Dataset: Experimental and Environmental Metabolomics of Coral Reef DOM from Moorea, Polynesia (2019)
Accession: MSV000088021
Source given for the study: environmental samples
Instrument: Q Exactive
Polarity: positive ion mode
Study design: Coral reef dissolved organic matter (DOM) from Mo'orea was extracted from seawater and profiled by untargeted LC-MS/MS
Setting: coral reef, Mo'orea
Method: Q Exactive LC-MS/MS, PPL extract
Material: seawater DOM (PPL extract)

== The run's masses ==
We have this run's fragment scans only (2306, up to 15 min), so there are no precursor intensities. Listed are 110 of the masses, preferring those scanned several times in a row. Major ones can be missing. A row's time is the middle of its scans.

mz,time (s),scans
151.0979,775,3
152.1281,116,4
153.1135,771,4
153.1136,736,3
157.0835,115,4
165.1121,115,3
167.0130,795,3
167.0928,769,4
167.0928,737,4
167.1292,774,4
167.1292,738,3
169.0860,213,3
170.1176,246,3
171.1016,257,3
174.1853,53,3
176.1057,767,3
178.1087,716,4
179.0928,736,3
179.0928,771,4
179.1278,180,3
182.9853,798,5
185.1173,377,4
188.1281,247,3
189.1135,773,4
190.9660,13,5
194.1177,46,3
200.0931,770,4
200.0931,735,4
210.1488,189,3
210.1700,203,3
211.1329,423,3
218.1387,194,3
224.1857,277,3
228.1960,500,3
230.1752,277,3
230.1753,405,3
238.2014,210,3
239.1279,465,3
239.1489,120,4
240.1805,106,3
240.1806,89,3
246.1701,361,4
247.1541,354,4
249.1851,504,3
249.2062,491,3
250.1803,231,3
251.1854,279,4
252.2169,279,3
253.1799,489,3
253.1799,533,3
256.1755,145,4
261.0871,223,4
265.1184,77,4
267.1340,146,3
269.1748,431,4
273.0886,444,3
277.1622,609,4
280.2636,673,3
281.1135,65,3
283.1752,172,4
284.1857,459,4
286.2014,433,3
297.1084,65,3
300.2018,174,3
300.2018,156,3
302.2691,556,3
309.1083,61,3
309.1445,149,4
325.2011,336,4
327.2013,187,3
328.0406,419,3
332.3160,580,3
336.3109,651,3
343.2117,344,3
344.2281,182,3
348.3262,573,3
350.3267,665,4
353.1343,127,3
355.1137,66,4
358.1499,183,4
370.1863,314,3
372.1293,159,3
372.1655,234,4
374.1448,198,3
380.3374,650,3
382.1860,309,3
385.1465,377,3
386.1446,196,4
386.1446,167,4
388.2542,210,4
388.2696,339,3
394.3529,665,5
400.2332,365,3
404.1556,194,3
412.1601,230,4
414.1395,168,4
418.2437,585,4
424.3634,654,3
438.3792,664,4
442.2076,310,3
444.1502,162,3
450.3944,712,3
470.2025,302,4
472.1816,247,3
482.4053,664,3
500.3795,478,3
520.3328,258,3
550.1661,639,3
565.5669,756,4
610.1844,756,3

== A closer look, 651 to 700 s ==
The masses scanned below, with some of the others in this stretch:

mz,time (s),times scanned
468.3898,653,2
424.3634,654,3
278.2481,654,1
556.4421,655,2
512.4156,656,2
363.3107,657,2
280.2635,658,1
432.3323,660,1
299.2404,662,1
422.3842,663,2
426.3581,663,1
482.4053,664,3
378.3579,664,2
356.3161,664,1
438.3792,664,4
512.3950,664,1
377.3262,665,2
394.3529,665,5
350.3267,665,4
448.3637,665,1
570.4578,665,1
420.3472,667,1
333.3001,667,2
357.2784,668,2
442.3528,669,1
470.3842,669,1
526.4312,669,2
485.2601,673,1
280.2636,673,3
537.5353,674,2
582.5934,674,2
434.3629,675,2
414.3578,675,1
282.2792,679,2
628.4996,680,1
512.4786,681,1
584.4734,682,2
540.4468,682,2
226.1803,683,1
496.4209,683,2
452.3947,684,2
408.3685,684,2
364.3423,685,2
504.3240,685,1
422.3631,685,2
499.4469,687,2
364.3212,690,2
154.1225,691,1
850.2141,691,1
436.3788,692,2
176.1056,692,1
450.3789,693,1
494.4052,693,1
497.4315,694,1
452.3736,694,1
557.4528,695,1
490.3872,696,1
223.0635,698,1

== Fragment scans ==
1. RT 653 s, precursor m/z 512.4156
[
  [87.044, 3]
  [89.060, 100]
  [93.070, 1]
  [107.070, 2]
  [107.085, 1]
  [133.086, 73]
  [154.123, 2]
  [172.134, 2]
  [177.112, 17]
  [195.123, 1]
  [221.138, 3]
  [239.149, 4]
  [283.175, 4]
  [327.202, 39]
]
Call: Likely formula C26H54O8 ([M+NH4]+, ion C26H58NO8+). Estimated probability 0.96. Class: Organooxygen compounds.
Peaks:
  89.060 = C4H9O2+
  133.086 = C6H13O3+
  177.112 = C8H17O4+
  327.202 = C14H31O8+

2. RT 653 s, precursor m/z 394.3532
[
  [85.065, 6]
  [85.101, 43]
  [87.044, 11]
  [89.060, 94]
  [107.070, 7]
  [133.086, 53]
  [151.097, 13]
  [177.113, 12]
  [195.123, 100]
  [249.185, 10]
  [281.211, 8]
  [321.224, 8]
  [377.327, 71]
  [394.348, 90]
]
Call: Precursor loses NH3 to 377.327. Fragments with one fitting formula: 151.097 C6H15O4+, 133.086 C6H13O3+, 107.070 C4H11O3+, 89.060 C4H9O2+, 87.044 C4H7O2+, 85.101 C6H13+, 85.065 C5H9O+.

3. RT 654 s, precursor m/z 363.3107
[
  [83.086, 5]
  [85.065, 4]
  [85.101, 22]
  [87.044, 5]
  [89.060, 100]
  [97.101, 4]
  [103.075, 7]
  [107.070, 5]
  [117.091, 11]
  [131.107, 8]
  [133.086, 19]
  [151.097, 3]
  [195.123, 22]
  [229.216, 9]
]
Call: Tentatively 3,6,9,12-Tetraoxatetracosan-1-ol, CCCCCCCCCCCCOCCOCCOCCOCCO or a related isomer (C20H42O5, [M+H]+). Estimated probability 0.56. Class: Organooxygen compounds.
Structure candidates for C20H42O5 [M+H]+, most likely first:
  3,6,9,12-Tetraoxatetracosan-1-ol, CCCCCCCCCCCCOCCOCCOCCOCCO: 0.29
  2-[2-[2-[2-(3-methylundecoxy)ethoxy]ethoxy]ethoxy]ethanol, CCCCCCCCC(C)CCOCCOCCOCCOCCO: 0.03
  none of these: 0.68
Peaks:
  83.086 = C6H11+
  85.101 = C6H13+
  87.044 = C4H7O2+
  103.075 = C5H11O2+
  107.070 = C4H11O3+
  117.091 = C6H13O2+
  131.107 = C7H15O2+
  195.123 = C8H19O5+
  229.216 = C14H29O2+

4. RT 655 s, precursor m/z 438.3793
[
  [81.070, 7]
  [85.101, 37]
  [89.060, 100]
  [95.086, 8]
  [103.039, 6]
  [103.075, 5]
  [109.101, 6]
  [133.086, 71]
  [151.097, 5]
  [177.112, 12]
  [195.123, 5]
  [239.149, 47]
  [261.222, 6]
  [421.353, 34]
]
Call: Likely formula C23H48O6 ([M+NH4]+, ion C23H52NO6+). Estimated probability 0.96. Class: Organooxygen compounds.
Peaks:
  81.070 = C6H9+
  85.101 = C6H13+
  95.086 = C7H11+
  103.039 = C4H7O3+
  103.075 = C5H11O2+
  109.101 = C8H13+
  151.097 = C6H15O4+
  195.123 = C8H19O5+
  239.149 = C10H23O6+
  421.353 = C23H49O6+

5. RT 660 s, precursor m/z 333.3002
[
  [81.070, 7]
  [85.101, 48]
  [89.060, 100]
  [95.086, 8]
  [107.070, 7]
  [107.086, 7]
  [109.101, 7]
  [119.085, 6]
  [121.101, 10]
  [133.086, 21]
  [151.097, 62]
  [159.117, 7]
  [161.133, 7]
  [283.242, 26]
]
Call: The ion is C19H41O4+. Estimated probability 1.00. Class: Organooxygen compounds. Possibly formed in the source.
Peaks:
  81.070 = C6H9+
  85.101 = C6H13+
  95.086 = C7H11+
  107.070 = C4H11O3+
  107.086 = C8H11+
  109.101 = C8H13+
  119.085 = C9H11+
  121.101 = C9H13+
  151.097 = C6H15O4+
  161.133 = C12H17+

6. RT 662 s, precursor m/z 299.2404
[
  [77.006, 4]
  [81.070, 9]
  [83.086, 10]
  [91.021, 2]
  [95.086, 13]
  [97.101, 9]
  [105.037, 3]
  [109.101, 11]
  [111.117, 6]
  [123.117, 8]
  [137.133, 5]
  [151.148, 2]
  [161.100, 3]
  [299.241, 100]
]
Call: Likely formula C18H34OS ([M+H]+, ion C18H35OS+). Estimated probability 0.91.
Peaks:
  77.006 = C2H5OS+
  81.070 = C6H9+
  83.086 = C6H11+
  91.021 = C3H7OS+
  95.086 = C7H11+
  97.101 = C7H13+
  105.037 = C4H9OS+
  109.101 = C8H13+
  111.117 = C8H15+
  123.117 = C9H15+
  137.133 = C10H17+
  151.148 = C11H19+
  161.100 = C8H17OS+
  299.241 = C18H35OS+ (precursor)

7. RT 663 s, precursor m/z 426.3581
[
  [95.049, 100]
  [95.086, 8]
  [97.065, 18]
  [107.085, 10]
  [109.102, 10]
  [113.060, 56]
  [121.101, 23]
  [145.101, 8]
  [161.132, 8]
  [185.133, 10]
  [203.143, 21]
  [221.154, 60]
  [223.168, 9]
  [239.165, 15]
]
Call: Tentative composition C25H48NO4+. Estimated probability 0.64.
Peaks:
  95.049 = C6H7O+
  95.086 = C7H11+
  97.065 = C6H9O+
  107.085 = C8H11+
  109.102 = C8H13+
  113.060 = C6H9O2+
  121.101 = C9H13+
  145.101 = C11H13+
  161.132 = C12H17+
  185.133 = C14H17+
  203.143 = C14H19O+
  221.154 = C14H21O2+
  239.165 = C14H23O3+

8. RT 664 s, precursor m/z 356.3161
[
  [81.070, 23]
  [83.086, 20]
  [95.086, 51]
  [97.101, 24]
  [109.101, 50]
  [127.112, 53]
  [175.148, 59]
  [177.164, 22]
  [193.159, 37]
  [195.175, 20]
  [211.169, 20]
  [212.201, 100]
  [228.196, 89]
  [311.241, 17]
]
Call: The ion is C21H42NO3+. Estimated probability 0.94.
Peaks:
  81.070 = C6H9+
  83.086 = C6H11+
  95.086 = C7H11+
  97.101 = C7H13+
  109.101 = C8H13+
  127.112 = C8H15O+
  175.148 = C13H19+
  177.164 = C13H21+
  193.159 = C13H21O+
  195.175 = C13H23O+
  211.169 = C13H23O2+
  212.201 = C13H26NO+
  228.196 = C13H26NO2+

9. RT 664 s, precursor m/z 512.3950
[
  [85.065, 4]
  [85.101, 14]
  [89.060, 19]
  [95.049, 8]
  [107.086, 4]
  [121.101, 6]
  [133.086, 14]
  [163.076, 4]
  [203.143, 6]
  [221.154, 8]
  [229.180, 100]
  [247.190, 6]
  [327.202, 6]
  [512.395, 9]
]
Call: Tentative composition C29H54NO6+. Estimated probability 0.88.
Peaks:
  85.101 = C6H13+
  95.049 = C6H7O+
  107.086 = C8H11+
  121.101 = C9H13+
  163.076 = C10H11O2+
  203.143 = C14H19O+
  221.154 = C14H21O2+
  229.180 = C13H25O3+
  247.190 = C13H27O4+
  512.395 = C29H54NO6+ (precursor)

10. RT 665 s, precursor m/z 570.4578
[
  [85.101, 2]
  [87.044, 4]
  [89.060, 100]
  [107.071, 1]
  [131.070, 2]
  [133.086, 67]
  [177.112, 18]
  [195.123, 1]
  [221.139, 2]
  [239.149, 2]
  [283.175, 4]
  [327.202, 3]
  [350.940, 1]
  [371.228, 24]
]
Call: Likely formula C29H60O9 ([M+NH4]+, ion C29H64NO9+). Estimated probability 0.96. Class: Organooxygen compounds.
Structure candidates for C29H60O9 [M+NH4]+, most likely first:
  CCCCCCCCCCCC(C)OCCOCCOCCOCCOCCOCCOCCOCCO: 0.26
  CCCCCCCCCCCCCOCCOCCOCCOCCOCCOCCOCCOCCO: 0.14
  CCCCCCCCCCC(CC)OCCOCCOCCOCCOCCOCCOCCOCCO (in silico): 0.04
  CCCCCCC(CCCCCC)OCCOCCOCCOCCOCCOCCOCCOCCO (in silico): 0.03
  none of these: 0.53
Peaks:
  87.044 = C4H7O2+
  89.060 = C4H9O2+
  133.086 = C6H13O3+
  177.112 = C8H17O4+
  371.228 = C16H35O9+

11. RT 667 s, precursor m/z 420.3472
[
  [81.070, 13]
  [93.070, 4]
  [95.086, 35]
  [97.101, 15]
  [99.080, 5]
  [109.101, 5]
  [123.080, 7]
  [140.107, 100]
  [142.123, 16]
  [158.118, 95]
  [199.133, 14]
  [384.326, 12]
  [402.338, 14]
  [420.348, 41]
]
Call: Likely formula C26H45NO3 ([M+H]+, ion C26H46NO3+). Estimated probability 0.87.
Peaks:
  81.070 = C6H9+
  93.070 = C7H9+
  95.086 = C7H11+
  97.101 = C7H13+
  99.080 = C6H11O+
  109.101 = C8H13+
  123.080 = C8H11O+
  140.107 = C8H14NO+
  142.123 = C8H16NO+
  158.118 = C8H16NO2+
  199.133 = C11H19O3+
  384.326 = C26H42NO+
  402.338 = C26H44NO2+
  420.348 = C26H46NO3+ (precursor)

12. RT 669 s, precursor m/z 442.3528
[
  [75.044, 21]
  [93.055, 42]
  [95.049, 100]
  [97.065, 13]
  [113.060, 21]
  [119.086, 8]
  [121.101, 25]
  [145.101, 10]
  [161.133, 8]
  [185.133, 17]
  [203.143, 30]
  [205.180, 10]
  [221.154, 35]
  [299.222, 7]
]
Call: Likely formula C25H44O5 ([M+NH4]+, ion C25H48NO5+). Estimated probability 0.94.
Peaks:
  75.044 = C3H7O2+
  93.055 = C3H9O3+
  95.049 = C6H7O+
  97.065 = C6H9O+
  113.060 = C6H9O2+
  119.086 = C9H11+
  121.101 = C9H13+
  145.101 = C11H13+
  161.133 = C12H17+
  185.133 = C14H17+
  203.143 = C14H19O+
  205.180 = C11H25O3+
  221.154 = C14H21O2+
  299.222 = C17H31O4+

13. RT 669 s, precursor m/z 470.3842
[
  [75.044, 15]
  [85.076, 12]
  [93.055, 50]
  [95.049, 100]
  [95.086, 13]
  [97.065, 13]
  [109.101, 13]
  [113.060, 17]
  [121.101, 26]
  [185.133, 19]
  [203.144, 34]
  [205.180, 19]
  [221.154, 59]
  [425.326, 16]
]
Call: The ion is C27H52NO5+. Estimated probability 0.91.
Peaks:
  75.044 = C3H7O2+
  93.055 = C3H9O3+
  95.049 = C6H7O+
  95.086 = C7H11+
  97.065 = C6H9O+
  109.101 = C8H13+
  113.060 = C6H9O2+
  121.101 = C9H13+
  185.133 = C14H17+
  203.144 = C14H19O+
  205.180 = C11H25O3+
  221.154 = C14H21O2+
  425.326 = C25H45O5+

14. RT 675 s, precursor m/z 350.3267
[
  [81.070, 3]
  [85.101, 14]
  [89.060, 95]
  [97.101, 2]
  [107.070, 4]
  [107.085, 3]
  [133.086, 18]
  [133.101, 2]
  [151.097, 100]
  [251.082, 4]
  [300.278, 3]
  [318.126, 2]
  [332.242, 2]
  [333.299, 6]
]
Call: Tentatively 2-[2-(2-tridecoxyethoxy)ethoxy]ethanol, CCCCCCCCCCCCCOCCOCCOCCO or a related isomer (C19H40O4, [M+NH4]+). Estimated probability 0.58. Class: Organooxygen compounds.
Peaks:
  85.101 = C6H13+
  107.070 = C4H11O3+
  151.097 = C6H15O4+

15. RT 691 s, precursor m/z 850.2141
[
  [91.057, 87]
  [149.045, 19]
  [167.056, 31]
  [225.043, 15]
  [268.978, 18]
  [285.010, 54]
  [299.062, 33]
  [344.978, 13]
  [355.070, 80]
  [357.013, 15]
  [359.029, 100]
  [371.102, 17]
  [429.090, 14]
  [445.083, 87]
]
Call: Likely siloxane background ion. Estimated probability 0.95.

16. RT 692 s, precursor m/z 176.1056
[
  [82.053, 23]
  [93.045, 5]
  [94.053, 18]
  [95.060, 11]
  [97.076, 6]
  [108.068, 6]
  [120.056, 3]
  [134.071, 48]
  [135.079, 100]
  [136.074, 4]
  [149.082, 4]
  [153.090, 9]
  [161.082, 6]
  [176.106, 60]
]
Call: Fragments with one fitting formula: 161.082 C8H9N4+, 134.071 C7H8N3+.

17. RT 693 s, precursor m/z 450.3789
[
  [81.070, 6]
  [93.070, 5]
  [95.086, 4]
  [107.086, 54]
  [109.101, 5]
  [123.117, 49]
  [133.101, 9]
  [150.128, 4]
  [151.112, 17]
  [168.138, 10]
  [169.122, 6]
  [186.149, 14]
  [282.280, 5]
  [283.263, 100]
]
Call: Likely formula C24H48O6 ([M+NH4]+, ion C24H52NO6+). Estimated probability 0.93. Class: Fatty Acyls.
Structure candidates for C24H48O6 [M+NH4]+, most likely first:
  2-[2-[2-(2-hydroxyethoxy)ethoxy]ethoxy]ethyl hexadecanoate, CCCCCCCCCCCCCCCC(=O)OCCOCCOCCOCCO: 0.47
  none of these: 0.53
Peaks:
  81.070 = C6H9+
  93.070 = C7H9+
  95.086 = C7H11+
  107.086 = C8H11+
  109.101 = C8H13+
  123.117 = C9H15+
  133.101 = C10H13+
  151.112 = C10H15O+
  168.138 = C10H18NO+
  169.122 = C10H17O2+
  186.149 = C10H20NO2+

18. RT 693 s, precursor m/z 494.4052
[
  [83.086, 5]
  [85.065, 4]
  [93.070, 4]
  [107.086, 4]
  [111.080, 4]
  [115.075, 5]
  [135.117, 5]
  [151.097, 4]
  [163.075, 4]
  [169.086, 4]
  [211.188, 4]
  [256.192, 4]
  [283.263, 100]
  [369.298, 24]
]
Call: The ion is C26H56NO7+. This scan alone may not settle the call. Much of the strong signal is not assigned to this ion.

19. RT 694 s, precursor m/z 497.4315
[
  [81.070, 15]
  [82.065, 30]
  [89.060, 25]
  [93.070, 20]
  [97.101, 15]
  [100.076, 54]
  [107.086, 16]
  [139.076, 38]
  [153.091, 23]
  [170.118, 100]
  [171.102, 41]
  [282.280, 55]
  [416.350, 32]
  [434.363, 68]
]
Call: Tentative formulas, best first: C29H57N2O4+ 0.80. If C29H57N2O4+: peaks explained: 434.363 C27H48NO3+, 282.280 C18H36NO+, 171.102 C9H15O3+, 170.118 C9H16NO2+, 153.091 C9H13O2+, 139.076 C8H11O2+, 107.086 C8H11+, 100.076 C5H10NO+, 97.101 C7H13+, 93.070 C7H9+, 82.065 C5H8N+, 81.070 C6H9+.

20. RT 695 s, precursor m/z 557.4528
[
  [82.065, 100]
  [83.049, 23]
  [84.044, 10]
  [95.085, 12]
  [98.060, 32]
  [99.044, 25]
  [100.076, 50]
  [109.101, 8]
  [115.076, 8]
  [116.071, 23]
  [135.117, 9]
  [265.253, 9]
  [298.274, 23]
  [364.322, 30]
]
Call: Tentative composition C31H61N2O6+. Estimated probability 0.75.
Peaks:
  82.065 = C5H8N+
  83.049 = C5H7O+
  84.044 = C4H6NO+
  95.085 = C7H11+
  98.060 = C5H8NO+
  99.044 = C5H7O2+
  100.076 = C5H10NO+
  109.101 = C8H13+
  115.076 = C6H11O2+
  116.071 = C5H10NO2+
  135.117 = C10H15+
  265.253 = C18H33O+
  298.274 = C18H36NO2+
  364.322 = C23H42NO2+

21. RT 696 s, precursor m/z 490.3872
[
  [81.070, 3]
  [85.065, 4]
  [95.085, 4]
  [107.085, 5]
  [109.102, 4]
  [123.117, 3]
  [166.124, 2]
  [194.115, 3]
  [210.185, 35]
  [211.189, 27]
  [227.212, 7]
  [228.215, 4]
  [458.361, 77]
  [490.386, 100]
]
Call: Tentative composition C28H53NNaO4+. Another ion of the same compound would help confirm this. Estimated probability 0.87.
Peaks:
  81.070 = C6H9+
  85.065 = C5H9O+
  95.085 = C7H11+
  107.085 = C8H11+
  109.102 = C8H13+
  123.117 = C9H15+
  194.115 = C9H17NNaO2+
  210.185 = C13H24NO+
  458.361 = C27H49NNaO3+
  490.386 = C28H53NNaO4+ (precursor)

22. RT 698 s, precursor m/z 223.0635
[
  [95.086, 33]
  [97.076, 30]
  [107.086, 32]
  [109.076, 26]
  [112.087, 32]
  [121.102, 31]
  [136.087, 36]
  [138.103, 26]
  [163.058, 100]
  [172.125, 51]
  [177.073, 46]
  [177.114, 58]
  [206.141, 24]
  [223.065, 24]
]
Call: Fragments with one fitting formula: 136.087 C7H10N3+, 109.076 C6H9N2+, 107.086 C8H11+, 97.076 C5H9N2+, 95.086 C7H11+.

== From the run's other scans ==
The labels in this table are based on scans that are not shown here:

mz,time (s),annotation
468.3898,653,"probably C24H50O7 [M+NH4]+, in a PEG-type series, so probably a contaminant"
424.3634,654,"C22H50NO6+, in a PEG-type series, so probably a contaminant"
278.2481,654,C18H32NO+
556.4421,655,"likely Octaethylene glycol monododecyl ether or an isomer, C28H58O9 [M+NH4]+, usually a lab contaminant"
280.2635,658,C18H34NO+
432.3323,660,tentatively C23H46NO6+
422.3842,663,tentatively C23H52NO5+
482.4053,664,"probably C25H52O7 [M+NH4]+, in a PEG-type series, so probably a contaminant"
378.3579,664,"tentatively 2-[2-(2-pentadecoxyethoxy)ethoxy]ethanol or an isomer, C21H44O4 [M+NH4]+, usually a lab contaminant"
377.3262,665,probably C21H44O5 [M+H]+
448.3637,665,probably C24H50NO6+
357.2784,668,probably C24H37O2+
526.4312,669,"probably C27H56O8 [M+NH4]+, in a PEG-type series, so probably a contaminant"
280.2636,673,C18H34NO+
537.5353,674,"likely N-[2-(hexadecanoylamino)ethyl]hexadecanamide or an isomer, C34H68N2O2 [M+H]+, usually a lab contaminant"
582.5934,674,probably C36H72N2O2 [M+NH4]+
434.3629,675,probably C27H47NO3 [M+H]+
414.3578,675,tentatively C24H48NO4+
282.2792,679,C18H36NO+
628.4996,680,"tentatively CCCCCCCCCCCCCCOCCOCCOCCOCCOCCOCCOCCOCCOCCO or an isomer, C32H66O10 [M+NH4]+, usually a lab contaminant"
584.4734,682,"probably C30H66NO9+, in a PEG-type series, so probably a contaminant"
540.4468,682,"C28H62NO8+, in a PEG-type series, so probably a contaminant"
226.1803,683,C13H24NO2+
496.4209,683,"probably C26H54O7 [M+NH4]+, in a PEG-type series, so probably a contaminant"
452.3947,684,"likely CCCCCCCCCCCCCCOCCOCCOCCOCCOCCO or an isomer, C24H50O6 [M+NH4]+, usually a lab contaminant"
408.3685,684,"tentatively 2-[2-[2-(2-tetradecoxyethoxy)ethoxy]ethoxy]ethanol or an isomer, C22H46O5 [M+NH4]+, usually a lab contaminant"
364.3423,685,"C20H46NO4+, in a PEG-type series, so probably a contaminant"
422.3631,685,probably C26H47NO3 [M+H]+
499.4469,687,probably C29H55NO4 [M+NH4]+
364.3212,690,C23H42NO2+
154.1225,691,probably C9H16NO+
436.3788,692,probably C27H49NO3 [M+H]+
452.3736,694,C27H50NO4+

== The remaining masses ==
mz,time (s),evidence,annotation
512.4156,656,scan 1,"probably C26H54O8 [M+NH4]+, in a PEG-type series, so probably a contaminant"
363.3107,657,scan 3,"tentatively 3,6,9,12-Tetraoxatetracosan-1-ol or an isomer, C20H42O5 [M+H]+, usually a lab contaminant"
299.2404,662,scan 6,probably C18H34OS [M+H]+
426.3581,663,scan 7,tentatively C25H48NO4+
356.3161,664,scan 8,C21H42NO3+
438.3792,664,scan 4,"probably C23H48O6 [M+NH4]+, in a PEG-type series, so probably a contaminant"
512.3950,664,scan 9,tentatively C29H54NO6+
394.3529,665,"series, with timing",probably [M+NH4]+ of the molecule that gives 377.3262 (C21H44O5)
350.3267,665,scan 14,"tentatively 2-[2-(2-tridecoxyethoxy)ethoxy]ethanol or an isomer, C19H40O4 [M+NH4]+, usually a lab contaminant"
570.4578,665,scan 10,"probably C29H60O9 [M+NH4]+, in a PEG-type series, so probably a contaminant"
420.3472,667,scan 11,probably C26H45NO3 [M+H]+
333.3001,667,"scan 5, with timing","probably [M+H]+ of the molecule that gives 350.3267 (tentatively 2-[2-(2-tridecoxyethoxy)ethoxy]ethanol or an isomer), usually a lab contaminant"
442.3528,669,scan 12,probably C25H44O5 [M+NH4]+
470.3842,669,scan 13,C27H52NO5+
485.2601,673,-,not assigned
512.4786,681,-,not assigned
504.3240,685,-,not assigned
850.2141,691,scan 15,probably a siloxane background ion
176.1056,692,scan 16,not assigned
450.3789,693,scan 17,probably C24H48O6 [M+NH4]+
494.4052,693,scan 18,probably C26H56NO7+ (the spectrum may be mixed)
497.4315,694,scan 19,not assigned
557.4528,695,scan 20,tentatively C31H61N2O6+
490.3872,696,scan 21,tentatively C28H53NNaO4+
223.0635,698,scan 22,not assigned

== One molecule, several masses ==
- At 665 s, 2 masses probably come from one molecule, C21H44O5: 377.3262 [M+H]+ and 394.3529 [M+NH4]+.
- At 665 s, 2 masses probably come from one molecule, tentatively 2-[2-(2-tridecoxyethoxy)ethoxy]ethanol or an isomer (C19H40O4), usually a lab contaminant: 350.3267 [M+NH4]+ and 333.3001 [M+H]+.